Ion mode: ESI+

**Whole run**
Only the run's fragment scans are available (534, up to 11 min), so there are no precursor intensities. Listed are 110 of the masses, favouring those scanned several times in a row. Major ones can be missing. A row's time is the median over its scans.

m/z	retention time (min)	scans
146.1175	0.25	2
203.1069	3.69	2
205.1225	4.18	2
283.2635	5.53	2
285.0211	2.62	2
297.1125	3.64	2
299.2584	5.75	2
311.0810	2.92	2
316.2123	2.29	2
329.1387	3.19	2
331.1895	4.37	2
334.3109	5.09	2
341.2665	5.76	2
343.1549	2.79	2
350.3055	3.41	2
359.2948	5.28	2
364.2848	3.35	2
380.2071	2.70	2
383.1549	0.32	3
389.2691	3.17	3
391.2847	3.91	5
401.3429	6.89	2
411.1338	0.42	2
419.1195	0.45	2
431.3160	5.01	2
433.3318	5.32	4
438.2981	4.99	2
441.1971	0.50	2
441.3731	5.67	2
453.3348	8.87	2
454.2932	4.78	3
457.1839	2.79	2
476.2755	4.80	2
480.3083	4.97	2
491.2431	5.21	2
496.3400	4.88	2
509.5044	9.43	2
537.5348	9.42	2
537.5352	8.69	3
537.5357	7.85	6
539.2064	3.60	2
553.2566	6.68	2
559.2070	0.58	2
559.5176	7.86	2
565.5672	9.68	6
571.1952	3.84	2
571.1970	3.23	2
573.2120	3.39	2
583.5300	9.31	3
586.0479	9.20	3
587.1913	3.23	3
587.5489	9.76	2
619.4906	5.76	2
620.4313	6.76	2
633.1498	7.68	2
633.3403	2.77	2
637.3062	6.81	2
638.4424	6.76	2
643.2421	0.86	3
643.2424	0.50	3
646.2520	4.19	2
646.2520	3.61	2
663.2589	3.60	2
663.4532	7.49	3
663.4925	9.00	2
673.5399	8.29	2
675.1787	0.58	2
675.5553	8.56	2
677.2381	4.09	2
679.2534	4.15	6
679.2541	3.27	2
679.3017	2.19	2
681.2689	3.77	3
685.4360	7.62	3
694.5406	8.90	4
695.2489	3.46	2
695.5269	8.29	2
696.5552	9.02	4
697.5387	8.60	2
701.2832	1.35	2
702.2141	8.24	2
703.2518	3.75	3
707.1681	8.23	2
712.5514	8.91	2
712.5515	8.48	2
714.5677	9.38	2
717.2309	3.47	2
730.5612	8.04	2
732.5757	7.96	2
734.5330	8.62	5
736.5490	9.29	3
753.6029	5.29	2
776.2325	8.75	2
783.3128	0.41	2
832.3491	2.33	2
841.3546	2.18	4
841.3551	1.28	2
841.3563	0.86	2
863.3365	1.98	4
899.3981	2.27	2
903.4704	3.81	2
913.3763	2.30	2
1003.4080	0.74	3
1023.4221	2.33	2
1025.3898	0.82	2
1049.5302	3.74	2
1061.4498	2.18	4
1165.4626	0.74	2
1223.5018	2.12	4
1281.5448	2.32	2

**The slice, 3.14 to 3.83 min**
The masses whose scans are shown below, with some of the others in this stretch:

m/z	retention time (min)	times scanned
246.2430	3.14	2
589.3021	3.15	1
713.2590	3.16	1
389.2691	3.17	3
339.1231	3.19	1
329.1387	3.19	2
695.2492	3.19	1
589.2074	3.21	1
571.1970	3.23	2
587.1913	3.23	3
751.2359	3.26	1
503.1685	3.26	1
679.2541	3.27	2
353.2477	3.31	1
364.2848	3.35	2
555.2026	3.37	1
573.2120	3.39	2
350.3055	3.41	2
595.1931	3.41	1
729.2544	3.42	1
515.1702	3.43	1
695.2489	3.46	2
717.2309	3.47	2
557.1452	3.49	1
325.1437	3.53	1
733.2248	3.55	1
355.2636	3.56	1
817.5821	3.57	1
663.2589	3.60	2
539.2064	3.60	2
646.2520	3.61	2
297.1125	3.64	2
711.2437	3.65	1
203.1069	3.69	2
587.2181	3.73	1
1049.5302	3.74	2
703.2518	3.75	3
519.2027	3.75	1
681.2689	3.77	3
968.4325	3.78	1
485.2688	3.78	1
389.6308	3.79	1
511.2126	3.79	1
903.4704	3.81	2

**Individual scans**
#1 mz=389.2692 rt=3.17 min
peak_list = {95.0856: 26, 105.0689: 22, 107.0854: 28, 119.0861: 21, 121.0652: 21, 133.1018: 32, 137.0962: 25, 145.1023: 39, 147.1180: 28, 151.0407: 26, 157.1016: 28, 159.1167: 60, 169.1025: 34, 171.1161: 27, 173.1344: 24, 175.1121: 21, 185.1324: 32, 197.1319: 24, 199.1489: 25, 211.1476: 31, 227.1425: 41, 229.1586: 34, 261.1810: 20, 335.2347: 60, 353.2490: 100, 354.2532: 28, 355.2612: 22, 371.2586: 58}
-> The ion is C24H37O4+. (p = 1.00). Class: Steroids and steroid derivatives.
Peak assignments:
95.0856 C7H11+
107.0854 C8H11+
119.0861 C9H11+
121.0652 C8H9O+
133.1018 C10H13+
137.0962 C9H13O+
157.1016 C12H13+
159.1167 C12H15+
171.1161 C13H15+
175.1121 C12H15O+
185.1324 C14H17+
197.1319 C15H17+
199.1489 C15H19+
211.1476 C16H19+
227.1425 C16H19O+
229.1586 C16H21O+
371.2586 C24H35O3+ (H2O lost)

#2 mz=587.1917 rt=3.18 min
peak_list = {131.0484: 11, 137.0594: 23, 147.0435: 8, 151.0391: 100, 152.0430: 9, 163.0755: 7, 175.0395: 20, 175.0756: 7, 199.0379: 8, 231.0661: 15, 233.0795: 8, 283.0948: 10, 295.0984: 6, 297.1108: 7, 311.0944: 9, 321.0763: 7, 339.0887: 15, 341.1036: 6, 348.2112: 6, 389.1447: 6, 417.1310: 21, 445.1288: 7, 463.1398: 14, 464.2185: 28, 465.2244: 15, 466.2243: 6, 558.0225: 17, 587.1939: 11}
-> Ion formula probably C33H31O10+. (p = 0.69).
Peak assignments:
131.0484 C9H7O+
137.0594 C8H9O2+
147.0435 C9H7O2+
151.0391 C8H7O3+
163.0755 C10H11O2+
175.0395 C10H7O3+
175.0756 C11H11O2+
231.0661 C13H11O4+
321.0763 C19H13O5+
445.1288 C26H21O7+
463.1398 C26H23O8+
587.1939 C33H31O10+ (precursor)

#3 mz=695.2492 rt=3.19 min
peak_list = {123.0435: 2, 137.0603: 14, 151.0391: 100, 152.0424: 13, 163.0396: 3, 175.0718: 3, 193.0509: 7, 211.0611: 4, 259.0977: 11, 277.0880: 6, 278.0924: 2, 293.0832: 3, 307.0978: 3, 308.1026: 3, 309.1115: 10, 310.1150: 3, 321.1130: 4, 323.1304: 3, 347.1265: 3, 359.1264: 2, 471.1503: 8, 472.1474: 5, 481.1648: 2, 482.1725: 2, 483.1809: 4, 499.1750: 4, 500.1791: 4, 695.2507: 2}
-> Tentative formulas, best first: C35H44N4O5PS2+, score 0.34.

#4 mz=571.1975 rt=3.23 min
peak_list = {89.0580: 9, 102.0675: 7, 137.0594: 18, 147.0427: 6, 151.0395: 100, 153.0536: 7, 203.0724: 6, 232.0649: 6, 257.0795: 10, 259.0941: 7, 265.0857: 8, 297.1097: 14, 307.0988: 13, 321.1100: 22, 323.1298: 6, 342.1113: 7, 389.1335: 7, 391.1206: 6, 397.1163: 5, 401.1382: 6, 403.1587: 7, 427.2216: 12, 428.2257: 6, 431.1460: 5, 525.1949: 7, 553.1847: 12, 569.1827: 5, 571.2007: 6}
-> No annotation.

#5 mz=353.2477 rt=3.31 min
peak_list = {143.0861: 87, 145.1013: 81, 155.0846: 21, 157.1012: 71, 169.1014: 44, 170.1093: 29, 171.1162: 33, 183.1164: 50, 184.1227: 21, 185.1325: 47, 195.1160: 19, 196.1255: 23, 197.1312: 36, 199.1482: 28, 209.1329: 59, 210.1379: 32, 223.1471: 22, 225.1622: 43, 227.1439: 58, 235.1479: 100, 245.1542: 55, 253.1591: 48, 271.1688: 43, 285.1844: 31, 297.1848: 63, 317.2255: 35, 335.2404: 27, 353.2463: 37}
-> The ion is C24H33O2+. (p = 1.00). Class: Steroids and steroid derivatives.
Peak assignments:
143.0861 C11H11+
145.1013 C11H13+
157.1012 C12H13+
169.1014 C13H13+
170.1093 C13H14+•
171.1162 C13H15+
183.1164 C14H15+
185.1325 C14H17+
195.1160 C15H15+
196.1255 C15H16+•
199.1482 C15H19+
209.1329 C16H17+
227.1439 C16H19O+
235.1479 C18H19+
245.1542 C16H21O2+
253.1591 C18H21O+
271.1688 C18H23O2+ (C6H10 lost)
285.1844 C19H25O2+ (C5H8 lost)
297.1848 C20H25O2+ (C4H8 lost)
353.2463 C24H33O2+ (precursor)

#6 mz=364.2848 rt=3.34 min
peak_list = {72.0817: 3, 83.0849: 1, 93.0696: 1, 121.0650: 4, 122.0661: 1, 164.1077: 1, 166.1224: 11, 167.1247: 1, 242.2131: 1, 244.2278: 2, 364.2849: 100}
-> The ion is C22H38NO3+. (p = 0.99).
Peak assignments:
72.0817 C4H10N+
83.0849 C6H11+
93.0696 C7H9+
121.0650 C8H9O+
164.1077 C10H14NO+
166.1224 C10H16NO+
244.2278 C14H30NO2+
364.2849 C22H38NO3+ (precursor)

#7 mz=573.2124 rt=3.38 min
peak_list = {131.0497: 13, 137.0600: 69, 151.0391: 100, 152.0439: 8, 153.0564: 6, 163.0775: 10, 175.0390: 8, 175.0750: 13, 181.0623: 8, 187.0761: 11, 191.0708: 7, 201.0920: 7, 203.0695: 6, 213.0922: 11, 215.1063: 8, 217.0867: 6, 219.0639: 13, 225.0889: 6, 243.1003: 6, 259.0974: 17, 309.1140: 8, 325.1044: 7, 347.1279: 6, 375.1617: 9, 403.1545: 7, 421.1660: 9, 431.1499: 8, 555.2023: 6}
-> Ion formula probably C33H33O9+. (p = 0.75).
Peak assignments:
131.0497 C9H7O+
137.0600 C8H9O2+
151.0391 C8H7O3+
175.0390 C10H7O3+
175.0750 C11H11O2+
187.0761 C12H11O2+
191.0708 C11H11O3+
201.0920 C13H13O2+
203.0695 C12H11O3+
215.1063 C14H15O2+
217.0867 C13H13O3+
259.0974 C15H15O4+
347.1279 C22H19O4+
403.1545 C25H23O5+
421.1660 C25H25O6+
431.1499 C26H23O6+
555.2023 C33H31O8+ (H2O lost)

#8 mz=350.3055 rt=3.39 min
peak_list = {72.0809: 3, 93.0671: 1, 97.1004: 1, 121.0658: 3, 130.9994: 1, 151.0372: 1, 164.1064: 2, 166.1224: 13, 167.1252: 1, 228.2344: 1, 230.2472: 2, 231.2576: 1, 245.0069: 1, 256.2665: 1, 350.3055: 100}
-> Low-mass fragments fit 166.1224 C10H16NO+, 72.0809 C4H10N+. Tentative formulas, best first: C22H40NO2+, score 0.30.

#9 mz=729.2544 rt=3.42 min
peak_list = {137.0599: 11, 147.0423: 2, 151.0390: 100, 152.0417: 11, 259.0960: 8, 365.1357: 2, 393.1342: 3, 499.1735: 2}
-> The ion is C40H41O13+. (p = 0.95).
Peak assignments:
137.0599 C8H9O2+
151.0390 C8H7O3+
259.0960 C15H15O4+

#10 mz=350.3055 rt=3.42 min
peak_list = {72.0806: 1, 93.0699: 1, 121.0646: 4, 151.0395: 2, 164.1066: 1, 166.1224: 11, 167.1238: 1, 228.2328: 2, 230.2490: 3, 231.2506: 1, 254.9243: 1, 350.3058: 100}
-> Ion C22H40NO2+, likely [M]+ of C22H40NO2; structure open. (p = 0.89). Class: Phenol ethers.
Structure candidates for C22H40NO2 [M]+, most likely first:
C[N+](C)(CCCCCCCCCCCCO)CCOc1ccccc1 (in silico) 12%
CCCCCCCCCCC(O)C[N+](C)(C)CCOc1ccccc1 (in silico) 3%
other 85%
Peak assignments:
72.0806 C4H10N+
93.0699 C7H9+
121.0646 C8H9O+
164.1066 C10H14NO+
166.1224 C10H16NO+
228.2328 C14H30NO+
350.3058 C22H40NO2+ (precursor)

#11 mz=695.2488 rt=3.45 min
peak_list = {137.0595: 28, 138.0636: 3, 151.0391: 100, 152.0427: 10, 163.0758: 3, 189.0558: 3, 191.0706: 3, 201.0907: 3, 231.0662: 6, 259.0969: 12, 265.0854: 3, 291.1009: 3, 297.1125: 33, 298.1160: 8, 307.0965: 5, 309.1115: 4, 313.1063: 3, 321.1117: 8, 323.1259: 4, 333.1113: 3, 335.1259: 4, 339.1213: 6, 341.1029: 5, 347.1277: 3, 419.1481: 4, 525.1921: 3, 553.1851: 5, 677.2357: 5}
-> The ion is C40H39O11+. (p = 0.95).
Peak assignments:
137.0595 C8H9O2+
151.0391 C8H7O3+
231.0662 C13H11O4+
259.0969 C15H15O4+
297.1125 C18H17O4+
307.0965 C19H15O4+
321.1117 C20H17O4+
341.1029 C19H17O6+
553.1851 C33H29O8+

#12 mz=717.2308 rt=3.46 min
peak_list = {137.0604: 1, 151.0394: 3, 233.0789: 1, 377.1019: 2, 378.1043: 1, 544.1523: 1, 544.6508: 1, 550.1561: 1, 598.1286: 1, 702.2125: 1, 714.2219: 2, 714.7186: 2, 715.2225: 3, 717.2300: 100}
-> The ion is C40H38NaO11+. Another ion of the same compound would help confirm this.

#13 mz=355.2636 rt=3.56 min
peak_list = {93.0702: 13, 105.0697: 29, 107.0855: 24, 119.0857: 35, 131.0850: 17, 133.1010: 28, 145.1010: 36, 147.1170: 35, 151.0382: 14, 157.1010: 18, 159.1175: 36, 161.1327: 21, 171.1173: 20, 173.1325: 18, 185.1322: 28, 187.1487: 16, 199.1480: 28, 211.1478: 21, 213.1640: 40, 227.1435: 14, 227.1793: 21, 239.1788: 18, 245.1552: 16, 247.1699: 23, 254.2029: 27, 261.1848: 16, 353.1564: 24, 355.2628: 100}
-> Ion C24H35O2+, likely [M+H-2H2O]+ of C24H38O4; structure open. (p = 1.00). Class: Steroids and steroid derivatives.
Peak assignments:
93.0702 C7H9+
105.0697 C8H9+
107.0855 C8H11+
119.0857 C9H11+
131.0850 C10H11+
133.1010 C10H13+
145.1010 C11H13+
147.1170 C11H15+
157.1010 C12H13+
159.1175 C12H15+
161.1327 C12H17+
171.1173 C13H15+
173.1325 C13H17+
185.1322 C14H17+
187.1487 C14H19+
199.1480 C15H19+
211.1478 C16H19+
213.1640 C16H21+
227.1435 C16H19O+
227.1793 C17H23+
239.1788 C18H23+
247.1699 C16H23O2+
254.2029 C19H26+•
261.1848 C17H25O2+ (C7H10 lost)
355.2628 C24H35O2+ (precursor)

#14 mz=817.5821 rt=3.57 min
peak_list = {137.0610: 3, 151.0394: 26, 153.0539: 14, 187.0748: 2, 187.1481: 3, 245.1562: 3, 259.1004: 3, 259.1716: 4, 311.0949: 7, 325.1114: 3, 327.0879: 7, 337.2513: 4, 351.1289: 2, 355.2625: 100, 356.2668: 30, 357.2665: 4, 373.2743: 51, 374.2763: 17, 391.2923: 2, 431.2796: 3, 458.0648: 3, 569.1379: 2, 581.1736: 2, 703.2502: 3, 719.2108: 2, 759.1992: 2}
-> The ion is C48H81O10+. (p = 1.00). Class: Steroids and steroid derivatives.
Peak assignments:
151.0394 C8H7O3+
153.0539 C8H9O3+
355.2625 C24H35O2+
373.2743 C24H37O3+

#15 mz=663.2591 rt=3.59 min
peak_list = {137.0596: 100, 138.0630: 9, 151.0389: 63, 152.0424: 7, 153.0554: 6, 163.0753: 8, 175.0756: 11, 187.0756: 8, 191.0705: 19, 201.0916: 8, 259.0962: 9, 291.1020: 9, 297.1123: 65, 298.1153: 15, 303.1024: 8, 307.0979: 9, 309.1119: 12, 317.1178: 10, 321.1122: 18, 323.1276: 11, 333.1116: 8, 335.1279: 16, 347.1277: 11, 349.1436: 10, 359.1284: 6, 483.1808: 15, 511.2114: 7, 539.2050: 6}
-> Ion formula probably C40H39O9+. (p = 0.59).
Peak assignments:
137.0596 C8H9O2+
151.0389 C8H7O3+
153.0554 C8H9O3+
163.0753 C10H11O2+
175.0756 C11H11O2+
187.0756 C12H11O2+
191.0705 C11H11O3+
201.0916 C13H13O2+
259.0962 C15H15O4+
291.1020 C19H15O3+
297.1123 C18H17O4+
303.1024 C20H15O3+
309.1119 C19H17O4+
317.1178 C21H17O3+
321.1122 C20H17O4+
323.1276 C20H19O4+
333.1116 C21H17O4+
335.1279 C21H19O4+
347.1277 C22H19O4+
349.1436 C22H21O4+
359.1284 C23H19O4+
483.1808 C30H27O6+
511.2114 C32H31O6+

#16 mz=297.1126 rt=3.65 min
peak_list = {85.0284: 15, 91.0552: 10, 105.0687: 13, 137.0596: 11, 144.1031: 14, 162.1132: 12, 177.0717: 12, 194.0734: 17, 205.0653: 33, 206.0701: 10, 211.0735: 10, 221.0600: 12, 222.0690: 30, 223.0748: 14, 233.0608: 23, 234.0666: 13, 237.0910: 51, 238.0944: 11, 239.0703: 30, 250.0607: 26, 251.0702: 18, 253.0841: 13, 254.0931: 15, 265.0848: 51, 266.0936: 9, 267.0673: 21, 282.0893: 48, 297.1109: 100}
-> Ion C18H17O4+, likely [M+H]+ of C18H16O4; structure open. (p = 0.75).
Structure candidates for C18H16O4 [M+H]+, most likely first:
5-(4-hydroxy-3-methoxyphenyl)-3-methoxynaphthalen-2-ol, COc1cc(-c2cccc3cc(O)c(OC)cc23)ccc1O 37%
Dehydroxymethylailanthoidol, C=Cc1cc(OC)c2oc(-c3ccc(O)c(OC)c3)cc2c1 11%
8-(4-hydroxy-3-methoxyphenyl)-3-methoxynaphthalen-2-ol, COc1cc(-c2cccc3cc(OC)c(O)cc23)ccc1O 9%
COc1ccc(C=Cc2cc(OC)c3ccoc3c2)cc1O 5%
COc1ccc(C=Cc2cc(OC)c3occc3c2)cc1O 5%
other 33%
Peak assignments:
85.0284 C4H5O2+
91.0552 C7H7+
137.0596 C8H9O2+
194.0734 C14H10O+•
205.0653 C15H9O+ (C3H8O3 lost)
221.0600 C15H9O2+ (C3H8O2 lost)
233.0608 C16H9O2+
237.0910 C16H13O2+ (C2H4O2 lost)
239.0703 C15H11O3+ (C3H6O lost)
251.0702 C16H11O3+ (C2H6O lost)
254.0931 C16H14O3+•
266.0936 C17H14O3+•
282.0893 C17H14O4+•
297.1109 C18H17O4+ (precursor)

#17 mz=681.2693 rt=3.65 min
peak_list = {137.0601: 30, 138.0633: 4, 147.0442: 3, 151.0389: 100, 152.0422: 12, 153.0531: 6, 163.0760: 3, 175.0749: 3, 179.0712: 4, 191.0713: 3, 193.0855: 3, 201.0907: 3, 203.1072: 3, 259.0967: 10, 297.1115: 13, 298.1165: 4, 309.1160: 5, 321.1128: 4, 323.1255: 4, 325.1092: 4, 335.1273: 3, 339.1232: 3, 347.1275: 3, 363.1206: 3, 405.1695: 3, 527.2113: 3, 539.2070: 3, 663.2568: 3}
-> [M+H]+ of C40H40O10; best candidate, uncertain: Ramonanin B, (rel)-, C=C1C(c2ccc(O)c(OC)c2)OC(c2ccc(O)c(OC)c2)C12CCC1=C(C2)C(c2ccc(O)c(OC)c2)OC1c1ccc(O)c(OC)c1. (p = 0.68).
Structure candidates for C40H40O10 [M+H]+, most likely first:
Ramonanin B, (rel)-, C=C1C(c2ccc(O)c(OC)c2)OC(c2ccc(O)c(OC)c2)C12CCC1=C(C2)C(c2ccc(O)c(OC)c2)OC1c1ccc(O)c(OC)c1 68%
other 32%
Peak assignments:
137.0601 C8H9O2+
151.0389 C8H7O3+
179.0712 C10H11O3+
259.0967 C15H15O4+
297.1115 C18H17O4+

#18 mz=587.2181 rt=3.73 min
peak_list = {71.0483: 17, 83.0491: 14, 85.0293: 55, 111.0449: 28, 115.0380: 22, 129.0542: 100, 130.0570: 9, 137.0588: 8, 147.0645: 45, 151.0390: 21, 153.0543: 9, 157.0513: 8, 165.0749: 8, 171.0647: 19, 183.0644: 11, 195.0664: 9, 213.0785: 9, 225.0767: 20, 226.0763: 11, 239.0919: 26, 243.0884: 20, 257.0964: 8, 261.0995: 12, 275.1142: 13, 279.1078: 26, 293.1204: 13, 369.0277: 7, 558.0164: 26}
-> Ion formula probably C23H39O17+. (p = 0.65). Class: Organooxygen compounds.
Peak assignments:
71.0483 C4H7O+
83.0491 C5H7O+
85.0293 C4H5O2+
111.0449 C6H7O2+
129.0542 C6H9O3+
137.0588 C8H9O2+
147.0645 C6H11O4+
151.0390 C8H7O3+
153.0543 C8H9O3+
165.0749 C6H13O5+
171.0647 C8H11O4+
183.0644 C9H11O4+
225.0767 C11H13O5+
239.0919 C12H15O5+
257.0964 C19H13O+
279.1078 C11H19O8+

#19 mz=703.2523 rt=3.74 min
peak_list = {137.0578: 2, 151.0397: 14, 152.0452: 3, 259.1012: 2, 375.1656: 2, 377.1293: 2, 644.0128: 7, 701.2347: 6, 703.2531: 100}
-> Appears at about the same time as scan 17, and together they fit one molecule, C40H40O10, as [M+H]+ there and [M+Na]+ here. So this ion is probably C40H40NaO10+.
Structure candidates for C40H40O10 [M+Na]+, most likely first:
Ramonanin B, (rel)-, C=C1C(c2ccc(O)c(OC)c2)OC(c2ccc(O)c(OC)c2)C12CCC1=C(C2)C(c2ccc(O)c(OC)c2)OC1c1ccc(O)c(OC)c1 27%
C=C1C(c2ccc(O)c(OC)c2)OC(c2ccc(O)c(OC)c2)C12CCC1=C(C2)C(c2ccc(O)c(CO)c2)OC1c1ccc(O)c(CO)c1 3%
other 70%
Peak assignments:
137.0578 C6H10NaO2+
151.0397 C8H7O3+
375.1656 C17H27O9+
703.2531 C40H40NaO10+ (precursor)

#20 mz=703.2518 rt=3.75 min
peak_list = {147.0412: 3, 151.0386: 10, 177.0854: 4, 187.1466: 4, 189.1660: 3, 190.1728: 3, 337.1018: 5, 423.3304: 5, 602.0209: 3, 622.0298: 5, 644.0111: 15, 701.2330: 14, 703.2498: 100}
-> Elutes with scan 17, and the two masses fit one molecule, C40H40O10, as [M+H]+ there and [M+Na]+ here. So this ion is probably C40H40NaO10+.

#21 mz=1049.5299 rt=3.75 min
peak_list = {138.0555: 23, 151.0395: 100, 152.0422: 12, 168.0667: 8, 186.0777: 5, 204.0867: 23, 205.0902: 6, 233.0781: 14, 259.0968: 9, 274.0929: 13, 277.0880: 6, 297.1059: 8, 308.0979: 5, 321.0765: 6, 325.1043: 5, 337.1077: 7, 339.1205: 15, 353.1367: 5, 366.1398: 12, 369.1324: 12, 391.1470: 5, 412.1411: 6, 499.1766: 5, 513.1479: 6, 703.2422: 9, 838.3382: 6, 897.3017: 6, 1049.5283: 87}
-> Ion C52H82NaO20+, likely [M+Na]+ of C52H82O20; structure open. Another ion of the same compound would help confirm this. (p = 0.89).
Peak assignments:
151.0395 C8H7O3+
233.0781 C11H14NaO4+
259.0968 C15H15O4+
321.0765 C19H13O5+
325.1043 C17H18NaO5+
337.1077 C20H17O5+
339.1205 C18H20NaO5+
353.1367 C19H22NaO5+
366.1398 C29H18+•
369.1324 C21H21O6+
499.1766 C30H27O7+
703.2422 C29H44NaO18+
1049.5283 C52H82NaO20+ (precursor)

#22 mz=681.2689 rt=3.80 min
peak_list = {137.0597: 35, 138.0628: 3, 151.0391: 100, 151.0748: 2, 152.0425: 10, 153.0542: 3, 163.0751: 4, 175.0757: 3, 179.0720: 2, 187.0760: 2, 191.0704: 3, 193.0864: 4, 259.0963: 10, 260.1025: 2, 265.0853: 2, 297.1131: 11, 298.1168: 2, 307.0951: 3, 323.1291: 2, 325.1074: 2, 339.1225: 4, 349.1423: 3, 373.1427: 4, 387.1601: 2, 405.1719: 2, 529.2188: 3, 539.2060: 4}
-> [M+H]+ of C40H40O10; best candidate, uncertain: Ramonanin B, (rel)-, C=C1C(c2ccc(O)c(OC)c2)OC(c2ccc(O)c(OC)c2)C12CCC1=C(C2)C(c2ccc(O)c(OC)c2)OC1c1ccc(O)c(OC)c1. (p = 0.69).
Structure candidates for C40H40O10 [M+H]+, most likely first:
Ramonanin B, (rel)-, C=C1C(c2ccc(O)c(OC)c2)OC(c2ccc(O)c(OC)c2)C12CCC1=C(C2)C(c2ccc(O)c(OC)c2)OC1c1ccc(O)c(OC)c1 69%
other 31%
Peak assignments:
137.0597 C8H9O2+
151.0391 C8H7O3+
193.0864 C11H13O3+
259.0963 C15H15O4+
297.1131 C18H17O4+
339.1225 C20H19O5+

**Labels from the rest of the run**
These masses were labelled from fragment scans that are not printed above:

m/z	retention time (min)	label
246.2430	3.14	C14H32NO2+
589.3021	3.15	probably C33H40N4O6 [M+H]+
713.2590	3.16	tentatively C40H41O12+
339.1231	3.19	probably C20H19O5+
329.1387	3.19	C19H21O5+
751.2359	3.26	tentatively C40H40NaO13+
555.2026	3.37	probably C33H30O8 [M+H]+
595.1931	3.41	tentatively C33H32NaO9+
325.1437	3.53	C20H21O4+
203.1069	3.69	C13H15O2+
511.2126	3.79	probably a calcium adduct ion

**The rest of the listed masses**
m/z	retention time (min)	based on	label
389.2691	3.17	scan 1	C24H37O4+
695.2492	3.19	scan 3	not assigned
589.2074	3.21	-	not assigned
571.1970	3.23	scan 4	not assigned
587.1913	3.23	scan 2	tentatively C33H31O10+
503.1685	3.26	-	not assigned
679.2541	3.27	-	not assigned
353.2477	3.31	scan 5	C24H33O2+
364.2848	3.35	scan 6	C22H38NO3+
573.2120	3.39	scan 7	tentatively C33H33O9+
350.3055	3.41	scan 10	probably C22H40NO2 [M]+
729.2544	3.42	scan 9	C40H41O13+
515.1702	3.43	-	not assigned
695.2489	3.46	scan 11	C40H39O11+
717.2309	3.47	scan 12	probably C40H38NaO11+
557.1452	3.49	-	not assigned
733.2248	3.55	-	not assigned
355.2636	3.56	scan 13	probably C24H38O4 [M+H-2H2O]+
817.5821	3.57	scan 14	C48H81O10+
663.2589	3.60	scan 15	tentatively C40H39O9+
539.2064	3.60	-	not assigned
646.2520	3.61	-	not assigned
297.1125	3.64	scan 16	probably C18H16O4 [M+H]+
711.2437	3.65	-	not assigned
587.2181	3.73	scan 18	tentatively C23H39O17+
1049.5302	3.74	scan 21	probably C52H82O20 [M+Na]+
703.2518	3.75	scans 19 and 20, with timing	probably [M+Na]+ of the molecule that gives 681.2689 (tentatively Ramonanin B, (rel)-)
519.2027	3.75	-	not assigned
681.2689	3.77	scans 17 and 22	tentatively Ramonanin B, (rel)-, C40H40O10 [M+H]+
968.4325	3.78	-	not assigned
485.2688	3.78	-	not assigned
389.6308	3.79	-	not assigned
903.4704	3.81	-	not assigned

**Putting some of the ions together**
- At 3.77 min, 2 masses probably come from one molecule, tentatively Ramonanin B, (rel)- (C40H40O10): 681.2689 [M+H]+ and 703.2518 [M+Na]+.